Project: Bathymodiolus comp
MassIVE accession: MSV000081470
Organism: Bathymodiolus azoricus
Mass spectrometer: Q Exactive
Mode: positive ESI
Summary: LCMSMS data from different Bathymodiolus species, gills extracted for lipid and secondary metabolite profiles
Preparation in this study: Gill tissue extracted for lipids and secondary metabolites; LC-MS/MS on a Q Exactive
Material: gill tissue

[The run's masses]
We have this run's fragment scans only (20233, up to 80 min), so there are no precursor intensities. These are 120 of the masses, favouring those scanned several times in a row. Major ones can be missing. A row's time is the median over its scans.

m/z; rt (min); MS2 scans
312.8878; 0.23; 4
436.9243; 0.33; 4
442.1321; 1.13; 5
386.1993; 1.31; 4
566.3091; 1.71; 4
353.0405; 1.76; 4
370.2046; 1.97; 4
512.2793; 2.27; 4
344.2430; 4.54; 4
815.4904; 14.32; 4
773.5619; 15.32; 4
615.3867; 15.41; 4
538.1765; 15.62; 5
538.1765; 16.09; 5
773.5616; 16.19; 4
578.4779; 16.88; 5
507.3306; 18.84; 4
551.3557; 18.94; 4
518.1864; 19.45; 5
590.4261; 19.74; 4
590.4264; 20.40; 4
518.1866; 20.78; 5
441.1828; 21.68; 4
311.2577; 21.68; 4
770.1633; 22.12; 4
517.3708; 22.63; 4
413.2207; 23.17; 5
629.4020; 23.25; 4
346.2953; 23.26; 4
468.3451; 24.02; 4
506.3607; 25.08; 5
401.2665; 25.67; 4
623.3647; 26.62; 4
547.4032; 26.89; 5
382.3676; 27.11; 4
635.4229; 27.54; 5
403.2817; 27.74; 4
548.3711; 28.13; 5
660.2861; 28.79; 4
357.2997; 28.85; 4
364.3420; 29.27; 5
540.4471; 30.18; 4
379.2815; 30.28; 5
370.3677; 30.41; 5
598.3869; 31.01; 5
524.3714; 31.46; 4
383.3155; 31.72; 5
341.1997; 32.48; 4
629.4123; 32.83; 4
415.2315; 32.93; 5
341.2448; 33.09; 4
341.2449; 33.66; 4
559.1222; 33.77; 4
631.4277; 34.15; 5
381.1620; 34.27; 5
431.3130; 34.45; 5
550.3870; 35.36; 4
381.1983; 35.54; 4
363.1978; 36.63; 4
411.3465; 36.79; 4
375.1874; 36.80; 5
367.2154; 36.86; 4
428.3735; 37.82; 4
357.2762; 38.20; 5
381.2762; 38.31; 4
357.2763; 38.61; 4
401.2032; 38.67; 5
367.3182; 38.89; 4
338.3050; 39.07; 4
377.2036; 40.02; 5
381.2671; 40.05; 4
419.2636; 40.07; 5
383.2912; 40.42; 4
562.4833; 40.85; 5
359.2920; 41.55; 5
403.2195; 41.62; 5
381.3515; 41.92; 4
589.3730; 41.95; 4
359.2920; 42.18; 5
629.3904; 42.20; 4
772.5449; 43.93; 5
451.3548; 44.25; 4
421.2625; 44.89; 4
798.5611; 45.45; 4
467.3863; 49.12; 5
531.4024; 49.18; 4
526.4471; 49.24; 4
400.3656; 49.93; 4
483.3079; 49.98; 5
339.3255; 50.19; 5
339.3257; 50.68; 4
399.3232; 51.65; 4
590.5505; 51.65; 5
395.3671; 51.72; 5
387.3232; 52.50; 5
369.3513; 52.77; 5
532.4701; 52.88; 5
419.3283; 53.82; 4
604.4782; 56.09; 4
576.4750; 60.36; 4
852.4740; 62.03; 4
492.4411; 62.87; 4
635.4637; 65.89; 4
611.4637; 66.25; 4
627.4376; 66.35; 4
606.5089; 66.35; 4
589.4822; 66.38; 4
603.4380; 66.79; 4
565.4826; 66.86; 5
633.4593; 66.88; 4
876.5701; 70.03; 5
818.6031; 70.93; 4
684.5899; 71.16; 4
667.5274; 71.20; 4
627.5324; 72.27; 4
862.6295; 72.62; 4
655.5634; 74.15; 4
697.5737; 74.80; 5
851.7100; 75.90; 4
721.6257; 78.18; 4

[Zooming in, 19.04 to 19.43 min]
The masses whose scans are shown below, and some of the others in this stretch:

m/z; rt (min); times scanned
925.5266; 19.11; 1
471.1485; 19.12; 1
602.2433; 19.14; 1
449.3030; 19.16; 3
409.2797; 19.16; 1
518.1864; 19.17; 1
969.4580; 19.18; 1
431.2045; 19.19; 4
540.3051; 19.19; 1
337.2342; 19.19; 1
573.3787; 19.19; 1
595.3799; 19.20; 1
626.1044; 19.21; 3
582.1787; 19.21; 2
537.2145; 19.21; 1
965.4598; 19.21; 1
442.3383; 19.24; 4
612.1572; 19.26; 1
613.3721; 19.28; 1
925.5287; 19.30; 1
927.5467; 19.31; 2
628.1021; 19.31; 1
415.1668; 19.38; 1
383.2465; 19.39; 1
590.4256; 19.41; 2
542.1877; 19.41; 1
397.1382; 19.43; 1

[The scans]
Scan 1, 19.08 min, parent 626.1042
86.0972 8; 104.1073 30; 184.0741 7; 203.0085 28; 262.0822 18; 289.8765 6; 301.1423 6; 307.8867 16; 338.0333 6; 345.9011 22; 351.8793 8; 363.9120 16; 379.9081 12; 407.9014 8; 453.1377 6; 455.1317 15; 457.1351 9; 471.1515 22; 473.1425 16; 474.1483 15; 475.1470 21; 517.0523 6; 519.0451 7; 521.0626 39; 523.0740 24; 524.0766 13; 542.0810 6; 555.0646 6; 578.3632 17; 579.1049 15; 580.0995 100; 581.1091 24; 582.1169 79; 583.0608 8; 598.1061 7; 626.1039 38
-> Losses from the precursor: CO2 to 582.1169, CH2O2 to 580.0995. Low-mass fragments fit 104.1073 C5H14NO+, 86.0972 C5H12N+. Commonly read as 104.1073 (choline), though other structures fit. No formula scored well. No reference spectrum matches.

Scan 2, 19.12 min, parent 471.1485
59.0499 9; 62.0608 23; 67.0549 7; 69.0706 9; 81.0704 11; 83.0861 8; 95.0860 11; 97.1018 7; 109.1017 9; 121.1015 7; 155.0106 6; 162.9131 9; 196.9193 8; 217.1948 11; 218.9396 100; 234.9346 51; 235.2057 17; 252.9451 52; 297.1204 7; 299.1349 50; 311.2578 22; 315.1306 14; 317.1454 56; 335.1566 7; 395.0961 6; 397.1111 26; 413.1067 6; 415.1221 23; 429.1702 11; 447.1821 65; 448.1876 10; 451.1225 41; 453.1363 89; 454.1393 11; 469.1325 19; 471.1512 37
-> Low-mass fragments fit 121.1015 C9H13+, 109.1017 C8H13+, 97.1018 C7H13+, 95.0860 C7H11+, 83.0861 C6H11+, 81.0704 C6H9+, 69.0706 C5H9+, 67.0549 C5H7+, 62.0608 C2H8NO+. No formula scored well. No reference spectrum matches.

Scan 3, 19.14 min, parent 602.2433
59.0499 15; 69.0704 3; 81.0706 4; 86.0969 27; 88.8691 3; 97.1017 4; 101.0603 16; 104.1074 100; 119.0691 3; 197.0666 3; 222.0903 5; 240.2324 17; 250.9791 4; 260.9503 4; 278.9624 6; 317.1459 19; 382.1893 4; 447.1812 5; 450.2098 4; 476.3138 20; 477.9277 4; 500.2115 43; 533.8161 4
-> Low-mass fragments fit 104.1074 C5H14NO+, 101.0603 C5H9O2+, 86.0969 C5H12N+, 59.0499 C3H7O+. Commonly read as 104.1074 (choline), 86.0969 (leucine or isoleucine immonium), though other structures fit. No formula scored well. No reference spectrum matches.

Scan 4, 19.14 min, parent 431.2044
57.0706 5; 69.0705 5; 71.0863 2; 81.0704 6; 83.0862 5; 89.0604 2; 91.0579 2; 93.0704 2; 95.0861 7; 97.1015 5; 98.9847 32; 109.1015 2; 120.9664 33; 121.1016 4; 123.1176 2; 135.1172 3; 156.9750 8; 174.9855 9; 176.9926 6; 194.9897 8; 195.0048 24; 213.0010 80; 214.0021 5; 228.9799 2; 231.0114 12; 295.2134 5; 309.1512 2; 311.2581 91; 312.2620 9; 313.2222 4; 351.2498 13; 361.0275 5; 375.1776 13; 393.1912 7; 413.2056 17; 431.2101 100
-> Losses from the precursor: SO3 to 351.2498. Low-mass fragments fit 97.1015 C7H13+, 95.0861 C7H11+, 83.0862 C6H11+, 81.0704 C6H9+, 69.0705 C5H9+, 57.0706 C4H9+. No formula scored well. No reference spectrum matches.

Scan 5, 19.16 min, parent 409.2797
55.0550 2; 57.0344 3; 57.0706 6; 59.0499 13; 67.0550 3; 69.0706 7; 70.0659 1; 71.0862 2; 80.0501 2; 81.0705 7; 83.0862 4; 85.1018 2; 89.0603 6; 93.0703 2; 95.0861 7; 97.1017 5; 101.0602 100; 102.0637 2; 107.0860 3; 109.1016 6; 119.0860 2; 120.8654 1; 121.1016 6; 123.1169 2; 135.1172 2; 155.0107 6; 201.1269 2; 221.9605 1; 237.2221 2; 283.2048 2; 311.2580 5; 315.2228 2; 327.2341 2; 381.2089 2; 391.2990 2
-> Likely formula C20H40O8 ([M+H]+, ion C20H41O8+). Class: Carboxylic acids and derivatives. A better scan would help confirm this.
Annotated peaks: 311.2580 C19H35O3+ | 121.1016 C9H13+ | 109.1016 C8H13+ | 101.0602 C5H9O2+ | 97.1017 C7H13+ | 95.0861 C7H11+ | 89.0603 C4H9O2+ | 81.0705 C6H9+ | 69.0706 C5H9+ | 59.0499 C3H7O+ | 57.0706 C4H9+

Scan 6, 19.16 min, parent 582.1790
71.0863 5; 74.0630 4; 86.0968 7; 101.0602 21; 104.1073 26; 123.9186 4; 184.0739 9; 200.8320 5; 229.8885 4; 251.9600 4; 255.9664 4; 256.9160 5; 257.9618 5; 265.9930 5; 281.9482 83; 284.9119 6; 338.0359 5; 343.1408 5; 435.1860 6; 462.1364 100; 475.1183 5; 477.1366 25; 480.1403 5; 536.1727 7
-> Low-mass fragments fit 104.1073 C5H14NO+, 101.0602 C5H9O2+, 86.0968 C5H12N+. Commonly read as 104.1073 (choline), though other structures fit. Tentative formulas, best first: C21H32N3O16+ 0.12. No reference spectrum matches.

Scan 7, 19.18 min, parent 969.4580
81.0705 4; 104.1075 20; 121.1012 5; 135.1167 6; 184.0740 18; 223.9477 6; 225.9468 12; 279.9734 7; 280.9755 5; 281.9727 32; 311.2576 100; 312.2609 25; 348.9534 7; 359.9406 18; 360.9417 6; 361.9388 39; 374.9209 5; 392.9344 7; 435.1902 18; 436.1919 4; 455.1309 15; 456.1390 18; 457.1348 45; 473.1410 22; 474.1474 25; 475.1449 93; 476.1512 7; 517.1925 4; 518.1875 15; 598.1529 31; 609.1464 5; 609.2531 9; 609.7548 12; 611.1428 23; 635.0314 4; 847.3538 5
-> Low-mass fragments fit 135.1167 C10H15+, 104.1075 C5H14NO+. Commonly read as 104.1075 (choline), though other structures fit. No formula scored well. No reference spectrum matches.

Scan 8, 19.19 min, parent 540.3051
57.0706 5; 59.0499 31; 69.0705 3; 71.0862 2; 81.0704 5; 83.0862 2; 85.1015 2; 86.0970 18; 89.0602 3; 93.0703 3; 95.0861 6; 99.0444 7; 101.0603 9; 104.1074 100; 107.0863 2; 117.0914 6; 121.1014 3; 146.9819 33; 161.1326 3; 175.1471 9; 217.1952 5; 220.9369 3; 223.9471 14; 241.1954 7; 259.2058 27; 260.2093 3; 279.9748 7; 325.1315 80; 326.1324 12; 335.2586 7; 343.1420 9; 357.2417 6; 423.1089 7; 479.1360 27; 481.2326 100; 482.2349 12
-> Tentatively the lipid LPC 18:3 (C26H48NO7P, [M+Na]+).
Annotated peaks: 481.2326 C23H39NaO7P+ | 335.2586 C21H35O3+ | 259.2058 C18H27O+ | 241.1954 C18H25+ | 217.1952 C16H25+ | 146.9819 C2H5NaO4P+ | 117.0914 C6H13O2+ | 104.1074 C5H14NO+ | 101.0603 C5H9O2+ | 99.0444 C5H7O2+ | 95.0861 C7H11+ | 86.0970 C5H12N+ | 81.0704 C6H9+ | 59.0499 C3H7O+ | 57.0706 C4H9+

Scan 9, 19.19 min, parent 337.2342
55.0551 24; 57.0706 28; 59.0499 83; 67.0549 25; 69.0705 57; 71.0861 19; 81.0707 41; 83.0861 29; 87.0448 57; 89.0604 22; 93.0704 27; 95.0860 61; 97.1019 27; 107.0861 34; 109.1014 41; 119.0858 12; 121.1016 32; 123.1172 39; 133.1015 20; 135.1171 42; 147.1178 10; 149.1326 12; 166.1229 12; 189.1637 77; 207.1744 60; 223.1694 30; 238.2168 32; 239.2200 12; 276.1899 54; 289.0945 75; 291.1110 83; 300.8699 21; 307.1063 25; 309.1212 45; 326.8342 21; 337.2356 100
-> Low-mass fragments fit 135.1171 C10H15+, 133.1015 C10H13+, 123.1172 C9H15+, 121.1016 C9H13+, 119.0858 C9H11+, 109.1014 C8H13+, 107.0861 C8H11+, 97.1019 C7H13+, 95.0860 C7H11+, 93.0704 C7H9+, 89.0604 C4H9O2+, 87.0448 C4H7O2+, 83.0861 C6H11+, 81.0707 C6H9+, 71.0861 C5H11+, 69.0705 C5H9+, 67.0549 C5H7+, 59.0499 C3H7O+, 57.0706 C4H9+. Commonly read as 89.0604 (polyethylene glycol unit), though other structures fit. No formula scored well. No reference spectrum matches.

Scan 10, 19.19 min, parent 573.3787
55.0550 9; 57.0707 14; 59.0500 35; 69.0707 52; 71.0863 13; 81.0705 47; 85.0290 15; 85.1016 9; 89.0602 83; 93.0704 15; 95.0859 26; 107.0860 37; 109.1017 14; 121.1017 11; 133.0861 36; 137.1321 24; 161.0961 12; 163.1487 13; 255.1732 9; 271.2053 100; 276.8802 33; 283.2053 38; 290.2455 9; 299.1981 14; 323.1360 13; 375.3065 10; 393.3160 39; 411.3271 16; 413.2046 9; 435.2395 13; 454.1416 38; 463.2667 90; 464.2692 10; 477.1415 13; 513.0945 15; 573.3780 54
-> Likely formula C34H52O7 ([M+H]+, ion C34H53O7+).
Annotated peaks: 573.3780 C34H53O7+ precursor | 435.2395 C24H35O7+ | 411.3271 C28H43O2+ | 393.3160 C28H41O+ | 375.3065 C28H39+ | 163.1487 C12H19+ | 161.0961 C11H13O+ | 137.1321 C10H17+ | 121.1017 C9H13+ | 109.1017 C8H13+ | 107.0860 C8H11+ | 95.0859 C7H11+ | 93.0704 C7H9+ | 85.1016 C6H13+ | 85.0290 C4H5O2+ | 81.0705 C6H9+ | 71.0863 C5H11+ | 69.0707 C5H9+ | 59.0500 C3H7O+ | 57.0707 C4H9+ | 55.0550 C4H7+

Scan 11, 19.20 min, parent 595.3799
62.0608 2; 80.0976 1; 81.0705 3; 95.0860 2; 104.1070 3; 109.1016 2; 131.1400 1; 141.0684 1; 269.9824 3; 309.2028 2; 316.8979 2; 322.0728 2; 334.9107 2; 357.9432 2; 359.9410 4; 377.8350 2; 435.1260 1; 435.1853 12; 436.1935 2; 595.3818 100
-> Low-mass fragments fit 109.1016 C8H13+, 104.1070 C5H14NO+, 95.0860 C7H11+, 81.0705 C6H9+, 62.0608 C2H8NO+. Commonly read as 104.1070 (choline), though other structures fit. No formula scored well. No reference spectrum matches.

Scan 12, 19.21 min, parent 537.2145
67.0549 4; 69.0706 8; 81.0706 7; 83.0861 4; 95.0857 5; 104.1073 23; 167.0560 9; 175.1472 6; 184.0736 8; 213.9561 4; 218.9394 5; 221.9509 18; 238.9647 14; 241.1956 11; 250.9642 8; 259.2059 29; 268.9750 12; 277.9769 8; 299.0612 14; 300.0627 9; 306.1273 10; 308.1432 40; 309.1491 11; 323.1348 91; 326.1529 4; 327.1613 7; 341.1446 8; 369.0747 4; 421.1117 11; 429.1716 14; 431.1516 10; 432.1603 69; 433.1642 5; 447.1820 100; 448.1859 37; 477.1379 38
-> Low-mass fragments fit 104.1073 C5H14NO+, 81.0706 C6H9+, 69.0706 C5H9+. Commonly read as 104.1073 (choline), though other structures fit. No formula scored well. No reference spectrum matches.

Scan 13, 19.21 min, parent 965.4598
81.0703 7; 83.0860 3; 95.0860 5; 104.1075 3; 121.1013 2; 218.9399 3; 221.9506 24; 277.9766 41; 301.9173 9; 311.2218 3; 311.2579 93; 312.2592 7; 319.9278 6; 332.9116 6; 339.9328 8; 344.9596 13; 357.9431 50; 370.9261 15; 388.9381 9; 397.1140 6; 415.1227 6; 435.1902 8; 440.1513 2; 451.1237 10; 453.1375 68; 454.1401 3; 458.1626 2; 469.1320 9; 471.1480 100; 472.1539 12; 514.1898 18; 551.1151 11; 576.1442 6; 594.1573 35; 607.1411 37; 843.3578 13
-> Low-mass fragments fit 95.0860 C7H11+, 81.0703 C6H9+. No formula scored well. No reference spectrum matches.

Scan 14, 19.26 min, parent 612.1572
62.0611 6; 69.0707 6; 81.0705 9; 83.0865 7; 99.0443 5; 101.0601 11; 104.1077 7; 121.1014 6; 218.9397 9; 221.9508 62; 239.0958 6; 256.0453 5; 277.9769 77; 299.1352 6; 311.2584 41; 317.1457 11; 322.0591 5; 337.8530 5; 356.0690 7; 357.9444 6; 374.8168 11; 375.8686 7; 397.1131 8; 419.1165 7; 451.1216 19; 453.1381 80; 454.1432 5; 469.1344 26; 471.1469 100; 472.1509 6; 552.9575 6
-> Low-mass fragments fit 121.1014 C9H13+, 104.1077 C5H14NO+, 101.0601 C5H9O2+, 99.0443 C5H7O2+, 81.0705 C6H9+. No formula scored well. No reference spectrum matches.

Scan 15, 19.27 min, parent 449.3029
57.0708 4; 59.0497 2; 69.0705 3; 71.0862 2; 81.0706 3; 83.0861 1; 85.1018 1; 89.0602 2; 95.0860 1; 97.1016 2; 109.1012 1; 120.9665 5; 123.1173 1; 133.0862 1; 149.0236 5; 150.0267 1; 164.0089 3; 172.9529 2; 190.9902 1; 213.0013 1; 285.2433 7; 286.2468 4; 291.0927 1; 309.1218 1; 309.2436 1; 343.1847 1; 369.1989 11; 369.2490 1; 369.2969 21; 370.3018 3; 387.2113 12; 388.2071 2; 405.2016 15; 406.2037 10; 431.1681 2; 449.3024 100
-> Best ion formula, uncertain: C28H42NaO3+. Another ion of the same compound would help confirm this.

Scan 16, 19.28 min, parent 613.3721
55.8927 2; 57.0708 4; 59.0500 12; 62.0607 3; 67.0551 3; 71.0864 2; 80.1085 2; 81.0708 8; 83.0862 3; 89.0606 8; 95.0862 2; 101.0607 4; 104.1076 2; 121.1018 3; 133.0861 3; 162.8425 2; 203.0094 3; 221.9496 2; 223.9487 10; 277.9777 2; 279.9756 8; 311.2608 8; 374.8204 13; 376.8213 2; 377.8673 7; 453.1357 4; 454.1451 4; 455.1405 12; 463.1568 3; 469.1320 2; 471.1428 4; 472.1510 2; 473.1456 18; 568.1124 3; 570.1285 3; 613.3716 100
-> Low-mass fragments fit 133.0861 C6H13O3+, 121.1018 C9H13+, 104.1076 C5H14NO+, 95.0862 C7H11+, 83.0862 C6H11+, 62.0607 C2H8NO+. Commonly read as 133.0861 (polyethylene glycol unit), though other structures fit. No formula scored well. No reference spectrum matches.

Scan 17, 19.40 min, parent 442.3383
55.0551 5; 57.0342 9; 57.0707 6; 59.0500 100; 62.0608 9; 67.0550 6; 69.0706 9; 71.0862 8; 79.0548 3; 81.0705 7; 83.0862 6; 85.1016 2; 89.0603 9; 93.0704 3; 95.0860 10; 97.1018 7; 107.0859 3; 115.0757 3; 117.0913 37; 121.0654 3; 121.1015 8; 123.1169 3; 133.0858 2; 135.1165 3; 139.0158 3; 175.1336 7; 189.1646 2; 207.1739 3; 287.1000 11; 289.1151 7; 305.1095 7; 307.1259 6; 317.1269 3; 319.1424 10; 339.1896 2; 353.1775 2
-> Tentatively PPG (7), CC(O)COC(C)COC(C)COC(C)COC(C)COC(C)COC(C)CO (C21H44O8, [M+NH4]+). A better scan would help confirm this.
Chance of each structure for C21H44O8 [M+NH4]+: PPG (7), CC(O)COC(C)COC(C)COC(C)COC(C)COC(C)COC(C)CO, p=0.62 | CC(O)COCC(C)OCC(C)OCC(C)OCC(C)OCC(C)OCC(C)O, p=0.05 | none of these, p=0.33
Annotated peaks: 175.1336 C9H19O3+ | 121.1015 C9H13+ | 117.0913 C6H13O2+ | 97.1018 C7H13+ | 95.0860 C7H11+ | 89.0603 C4H9O2+ | 83.0862 C6H11+ | 81.0705 C6H9+ | 71.0862 C5H11+ | 69.0706 C5H9+ | 67.0550 C5H7+ | 59.0500 C3H7O+ | 57.0707 C4H9+ | 57.0342 C3H5O+ | 55.0551 C4H7+

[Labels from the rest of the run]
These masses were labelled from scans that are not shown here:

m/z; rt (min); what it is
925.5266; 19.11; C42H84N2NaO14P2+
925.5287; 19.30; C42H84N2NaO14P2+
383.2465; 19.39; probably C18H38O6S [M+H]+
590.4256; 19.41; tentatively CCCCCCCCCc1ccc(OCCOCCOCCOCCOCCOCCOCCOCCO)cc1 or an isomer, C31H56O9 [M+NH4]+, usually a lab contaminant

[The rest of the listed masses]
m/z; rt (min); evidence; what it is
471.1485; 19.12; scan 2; no label
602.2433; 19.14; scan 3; no label
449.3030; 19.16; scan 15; tentatively C28H42NaO3+
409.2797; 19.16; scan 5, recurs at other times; probably C20H40O8 [M+H]+ (perhaps background, or a peak's tail)
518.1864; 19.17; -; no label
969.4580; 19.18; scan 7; no label
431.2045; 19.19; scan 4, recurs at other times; no label (perhaps background, or a peak's tail)
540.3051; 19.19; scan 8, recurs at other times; tentatively LPC 18:3, C26H48NO7P [M+Na]+ (perhaps background, or a peak's tail)
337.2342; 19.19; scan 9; no label
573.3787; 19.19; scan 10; probably C34H52O7 [M+H]+
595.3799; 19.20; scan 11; no label
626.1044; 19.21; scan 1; no label
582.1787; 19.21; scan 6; no label
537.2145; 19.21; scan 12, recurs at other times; no label (perhaps background, or a peak's tail)
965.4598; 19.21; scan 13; no label
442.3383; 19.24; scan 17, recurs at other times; tentatively PPG (7), C21H44O8 [M+NH4]+, usually a lab contaminant (perhaps background, or a peak's tail)
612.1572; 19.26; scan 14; no label
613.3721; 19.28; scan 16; no label
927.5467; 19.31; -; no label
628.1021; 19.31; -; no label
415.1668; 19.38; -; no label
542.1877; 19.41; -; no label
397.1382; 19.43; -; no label